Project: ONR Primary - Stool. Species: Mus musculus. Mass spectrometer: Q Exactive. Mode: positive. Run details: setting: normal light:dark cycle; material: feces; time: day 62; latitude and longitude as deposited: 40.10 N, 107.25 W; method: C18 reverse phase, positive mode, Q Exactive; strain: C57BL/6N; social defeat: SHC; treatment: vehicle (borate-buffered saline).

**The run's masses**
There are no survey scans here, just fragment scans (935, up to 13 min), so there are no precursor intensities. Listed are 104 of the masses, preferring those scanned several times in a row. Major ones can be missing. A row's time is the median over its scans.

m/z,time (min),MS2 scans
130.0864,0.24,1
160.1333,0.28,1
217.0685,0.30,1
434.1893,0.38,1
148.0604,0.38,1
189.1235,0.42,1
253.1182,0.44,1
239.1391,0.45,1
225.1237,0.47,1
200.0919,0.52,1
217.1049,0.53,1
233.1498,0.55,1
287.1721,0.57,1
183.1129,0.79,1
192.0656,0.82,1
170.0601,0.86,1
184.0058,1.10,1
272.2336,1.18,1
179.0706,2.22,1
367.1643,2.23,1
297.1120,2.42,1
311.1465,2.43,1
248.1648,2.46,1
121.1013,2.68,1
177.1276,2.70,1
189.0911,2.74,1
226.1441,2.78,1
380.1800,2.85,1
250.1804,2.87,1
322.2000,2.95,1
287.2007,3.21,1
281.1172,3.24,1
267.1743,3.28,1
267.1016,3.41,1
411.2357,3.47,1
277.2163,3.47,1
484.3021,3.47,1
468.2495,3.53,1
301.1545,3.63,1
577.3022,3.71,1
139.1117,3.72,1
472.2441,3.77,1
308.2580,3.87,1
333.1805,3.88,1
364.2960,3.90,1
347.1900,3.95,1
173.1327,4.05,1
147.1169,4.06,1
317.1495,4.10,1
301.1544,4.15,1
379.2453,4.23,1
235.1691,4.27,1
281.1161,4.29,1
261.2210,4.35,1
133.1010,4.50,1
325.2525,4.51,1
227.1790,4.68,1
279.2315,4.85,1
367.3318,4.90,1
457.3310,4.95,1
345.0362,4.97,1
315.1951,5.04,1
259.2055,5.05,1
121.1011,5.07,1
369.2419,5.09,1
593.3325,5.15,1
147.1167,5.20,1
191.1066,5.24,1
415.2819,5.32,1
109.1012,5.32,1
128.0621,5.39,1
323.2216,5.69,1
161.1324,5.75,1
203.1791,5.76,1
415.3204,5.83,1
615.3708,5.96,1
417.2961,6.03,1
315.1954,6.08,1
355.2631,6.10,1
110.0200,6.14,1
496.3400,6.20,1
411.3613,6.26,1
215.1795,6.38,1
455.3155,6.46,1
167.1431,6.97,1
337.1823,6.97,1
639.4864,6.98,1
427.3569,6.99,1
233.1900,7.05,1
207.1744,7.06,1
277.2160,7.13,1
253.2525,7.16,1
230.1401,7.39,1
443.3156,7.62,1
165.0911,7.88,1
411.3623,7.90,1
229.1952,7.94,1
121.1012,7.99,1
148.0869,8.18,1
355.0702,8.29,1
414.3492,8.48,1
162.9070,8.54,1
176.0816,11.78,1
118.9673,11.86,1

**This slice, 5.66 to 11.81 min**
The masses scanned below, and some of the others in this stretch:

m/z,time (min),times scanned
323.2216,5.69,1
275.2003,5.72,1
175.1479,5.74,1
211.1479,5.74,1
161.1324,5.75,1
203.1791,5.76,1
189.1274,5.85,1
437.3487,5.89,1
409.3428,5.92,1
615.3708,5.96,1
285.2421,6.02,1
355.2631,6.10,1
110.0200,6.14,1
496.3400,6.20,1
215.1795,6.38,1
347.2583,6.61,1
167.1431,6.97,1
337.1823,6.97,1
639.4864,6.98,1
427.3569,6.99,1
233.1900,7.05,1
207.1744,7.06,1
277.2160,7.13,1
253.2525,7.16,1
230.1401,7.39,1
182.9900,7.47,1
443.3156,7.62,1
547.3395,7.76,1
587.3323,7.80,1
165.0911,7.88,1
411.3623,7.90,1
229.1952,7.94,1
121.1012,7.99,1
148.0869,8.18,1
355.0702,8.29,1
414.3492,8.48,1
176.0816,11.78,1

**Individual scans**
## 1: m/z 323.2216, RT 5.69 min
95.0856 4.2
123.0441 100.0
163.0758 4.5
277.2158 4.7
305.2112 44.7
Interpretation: C19H31O4+; most likely C19H30O4 as [M+H]+. No structure assigned.
Assigned peaks: 305.2112 C19H29O3+; 277.2158 C18H29O2+; 163.0758 C10H11O2+; 123.0441 C7H7O2+; 95.0856 C7H11+
Possible structures for C19H30O4 [M+H]+ (probability): 0.17 O=C(O)CCCCCCCCCCCCc1cc(O)cc(O)c1 (in silico); 0.83 other

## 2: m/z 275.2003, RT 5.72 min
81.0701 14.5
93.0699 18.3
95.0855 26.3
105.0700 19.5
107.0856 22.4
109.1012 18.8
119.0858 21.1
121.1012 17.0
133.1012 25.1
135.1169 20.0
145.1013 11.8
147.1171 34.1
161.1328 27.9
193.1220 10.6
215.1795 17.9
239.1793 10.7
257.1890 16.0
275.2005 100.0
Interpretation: Ion formula C18H27O2+; adduct and structure open. Likely class: Fatty Acyls.
Assigned peaks: 275.2005 C18H27O2+ precursor; 239.1793 C18H23+; 215.1795 C16H23+; 193.1220 C12H17O2+; 161.1328 C12H17+; 147.1171 C11H15+; 145.1013 C11H13+; 135.1169 C10H15+; 133.1012 C10H13+; 121.1012 C9H13+; 119.0858 C9H11+; 109.1012 C8H13+; 107.0856 C8H11+; 105.0700 C8H9+; 95.0855 C7H11+; 93.0699 C7H9+; 81.0701 C6H9+

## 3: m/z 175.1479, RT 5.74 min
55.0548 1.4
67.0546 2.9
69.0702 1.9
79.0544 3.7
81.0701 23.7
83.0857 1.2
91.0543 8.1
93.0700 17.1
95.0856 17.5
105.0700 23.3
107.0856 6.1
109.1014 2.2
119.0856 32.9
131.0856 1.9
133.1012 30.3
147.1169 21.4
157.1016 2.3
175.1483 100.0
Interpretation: Ion formula C13H19+; adduct and structure open.
Assigned peaks: 175.1483 C13H19+ precursor; 147.1169 C11H15+; 133.1012 C10H13+; 131.0856 C10H11+; 119.0856 C9H11+; 109.1014 C8H13+; 107.0856 C8H11+; 105.0700 C8H9+; 95.0856 C7H11+; 93.0700 C7H9+; 91.0543 C7H7+; 81.0701 C6H9+; 79.0544 C6H7+; 69.0702 C5H9+; 67.0546 C5H7+; 55.0548 C4H7+
Possible structures for C13H20O [M+H-H2O]+ (probability): 0.12 2,5,5-trimethyl-1,3,6,7-tetrahydronaphthalen-2-ol, CC1(O)CC=C2C(=CCCC2(C)C)C1; 0.03 CC1=CC2=CC(O)CC(C)(C)C2CC1 (in silico); 0.85 other

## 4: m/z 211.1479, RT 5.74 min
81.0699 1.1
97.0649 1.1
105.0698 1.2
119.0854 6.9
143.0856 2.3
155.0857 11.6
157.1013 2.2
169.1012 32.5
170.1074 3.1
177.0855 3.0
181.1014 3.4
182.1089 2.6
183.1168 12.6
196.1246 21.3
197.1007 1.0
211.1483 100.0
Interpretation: Ion formula C16H19+; adduct and structure open.
Assigned peaks: 211.1483 C16H19+ precursor; 196.1246 C15H16+•; 183.1168 C14H15+; 181.1014 C14H13+; 169.1012 C13H13+; 157.1013 C12H13+; 155.0857 C12H11+; 143.0856 C11H11+; 119.0854 C9H11+

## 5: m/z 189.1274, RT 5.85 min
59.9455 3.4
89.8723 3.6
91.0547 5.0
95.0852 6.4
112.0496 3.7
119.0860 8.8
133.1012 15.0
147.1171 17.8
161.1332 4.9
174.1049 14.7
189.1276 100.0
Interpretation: Ion formula C13H17O+; adduct and structure open.
Assigned peaks: 189.1276 C13H17O+ precursor; 174.1049 C12H14O+•; 161.1332 C12H17+; 147.1171 C11H15+; 133.1012 C10H13+; 119.0860 C9H11+; 95.0852 C7H11+; 91.0547 C7H7+

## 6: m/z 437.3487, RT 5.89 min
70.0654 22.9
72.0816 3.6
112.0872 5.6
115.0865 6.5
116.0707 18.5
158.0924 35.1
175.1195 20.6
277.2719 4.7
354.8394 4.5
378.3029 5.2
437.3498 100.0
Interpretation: C24H45N4O3+; most likely C24H44N4O3 as [M+H]+. No structure assigned. Likely class: Carboxylic acids and derivatives.
Assigned peaks: 437.3498 C24H45N4O3+ precursor; 175.1195 C6H15N4O2+; 158.0924 C6H12N3O2+; 116.0707 C5H10NO2+; 115.0865 C5H11N2O+; 112.0872 C5H10N3+; 72.0816 C4H10N+; 70.0654 C4H8N+

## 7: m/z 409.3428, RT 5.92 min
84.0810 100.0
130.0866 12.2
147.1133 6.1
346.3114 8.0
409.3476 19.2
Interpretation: C24H45N2O3+; most likely C24H44N2O3 as [M+H]+. No structure assigned. Likely class: Carboxylic acids and derivatives.
Assigned peaks: 409.3476 C24H45N2O3+ precursor; 346.3114 C23H40NO+; 147.1133 C6H15N2O2+; 130.0866 C6H12NO2+; 84.0810 C5H10N+

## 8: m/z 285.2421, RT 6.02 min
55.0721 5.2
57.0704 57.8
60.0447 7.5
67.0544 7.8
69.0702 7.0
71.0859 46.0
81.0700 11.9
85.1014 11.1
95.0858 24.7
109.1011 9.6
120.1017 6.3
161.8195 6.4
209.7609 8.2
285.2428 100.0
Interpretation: Ion formula C17H33O3+; adduct and structure open. Likely class: Glycerolipids.
Assigned peaks: 285.2428 C17H33O3+ precursor; 109.1011 C8H13+; 95.0858 C7H11+; 85.1014 C6H13+; 81.0700 C6H9+; 71.0859 C5H11+; 69.0702 C5H9+; 67.0544 C5H7+; 57.0704 C4H9+

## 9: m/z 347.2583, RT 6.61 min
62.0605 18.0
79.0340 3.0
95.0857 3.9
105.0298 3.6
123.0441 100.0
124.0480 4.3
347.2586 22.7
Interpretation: Tentative composition C22H35O3+.
Assigned peaks: 347.2586 C22H35O3+ precursor; 123.0441 C7H7O2+

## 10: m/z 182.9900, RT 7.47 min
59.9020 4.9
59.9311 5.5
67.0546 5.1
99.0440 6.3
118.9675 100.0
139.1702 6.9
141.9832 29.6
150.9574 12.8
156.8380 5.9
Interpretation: Likely inorganic or metal-containing ion.

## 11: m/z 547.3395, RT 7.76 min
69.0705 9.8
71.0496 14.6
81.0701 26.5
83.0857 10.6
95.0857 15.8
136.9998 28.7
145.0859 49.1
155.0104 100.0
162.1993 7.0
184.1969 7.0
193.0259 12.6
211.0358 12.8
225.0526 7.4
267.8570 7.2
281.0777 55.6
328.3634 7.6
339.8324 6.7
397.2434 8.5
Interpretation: C28H52O8P+; most likely C28H51O8P as [M+H]+. No structure assigned. Likely class: Glycerophospholipids.
Assigned peaks: 281.0777 C10H18O7P+; 225.0526 C7H14O6P+; 211.0358 C6H12O6P+; 193.0259 C6H10O5P+; 155.0104 C3H8O5P+; 145.0859 C7H13O3+; 136.9998 C3H6O4P+; 95.0857 C7H11+; 83.0857 C6H11+; 81.0701 C6H9+; 71.0496 C4H7O+; 69.0705 C5H9+

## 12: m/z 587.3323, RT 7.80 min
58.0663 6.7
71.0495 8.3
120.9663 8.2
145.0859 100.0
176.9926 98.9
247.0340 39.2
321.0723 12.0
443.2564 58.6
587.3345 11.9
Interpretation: Tentative composition C28H53NaO9P+.
Assigned peaks: 587.3345 C28H53NaO9P+ precursor; 443.2564 C23H40O6P+; 321.0723 C10H19NaO8P+; 247.0340 C7H13NaO6P+; 176.9926 C3H7NaO5P+; 145.0859 C7H13O3+; 71.0495 C4H7O+

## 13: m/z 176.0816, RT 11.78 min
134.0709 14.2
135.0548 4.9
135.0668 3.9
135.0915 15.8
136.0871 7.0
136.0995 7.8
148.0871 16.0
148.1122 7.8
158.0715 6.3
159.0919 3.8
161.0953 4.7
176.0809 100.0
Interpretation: Ion formula C9H10N3O+; adduct and structure open.
Assigned peaks: 176.0809 C9H10N3O+ precursor; 158.0715 C9H8N3+; 148.0871 C8H10N3+; 135.0548 C7H7N2O+; 134.0709 C7H8N3+

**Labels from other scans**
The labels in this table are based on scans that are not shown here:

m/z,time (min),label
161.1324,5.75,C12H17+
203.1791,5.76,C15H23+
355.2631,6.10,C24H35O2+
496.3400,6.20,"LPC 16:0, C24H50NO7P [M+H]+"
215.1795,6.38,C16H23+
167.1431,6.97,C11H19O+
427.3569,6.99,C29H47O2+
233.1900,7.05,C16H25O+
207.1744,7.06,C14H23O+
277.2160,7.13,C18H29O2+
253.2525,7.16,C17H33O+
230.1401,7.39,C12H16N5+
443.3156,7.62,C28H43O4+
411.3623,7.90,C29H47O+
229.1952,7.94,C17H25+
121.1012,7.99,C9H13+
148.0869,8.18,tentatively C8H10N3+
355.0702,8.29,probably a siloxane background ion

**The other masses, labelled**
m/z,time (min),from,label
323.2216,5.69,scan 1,probably C19H30O4 [M+H]+
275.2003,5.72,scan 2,C18H27O2+
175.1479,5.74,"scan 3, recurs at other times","C13H19+ (perhaps background, or a peak's tail)"
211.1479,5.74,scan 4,C16H19+
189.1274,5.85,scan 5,C13H17O+
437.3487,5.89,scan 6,probably C24H44N4O3 [M+H]+
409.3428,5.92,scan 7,probably C24H44N2O3 [M+H]+
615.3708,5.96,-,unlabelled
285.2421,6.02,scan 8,C17H33O3+
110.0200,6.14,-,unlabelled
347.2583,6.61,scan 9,tentatively C22H35O3+
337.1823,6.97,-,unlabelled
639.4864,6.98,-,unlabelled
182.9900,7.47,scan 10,probably an inorganic or metal-containing ion
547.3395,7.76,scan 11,probably C28H51O8P [M+H]+
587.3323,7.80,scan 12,tentatively C28H53NaO9P+
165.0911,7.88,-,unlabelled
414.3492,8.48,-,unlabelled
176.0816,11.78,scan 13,C9H10N3O+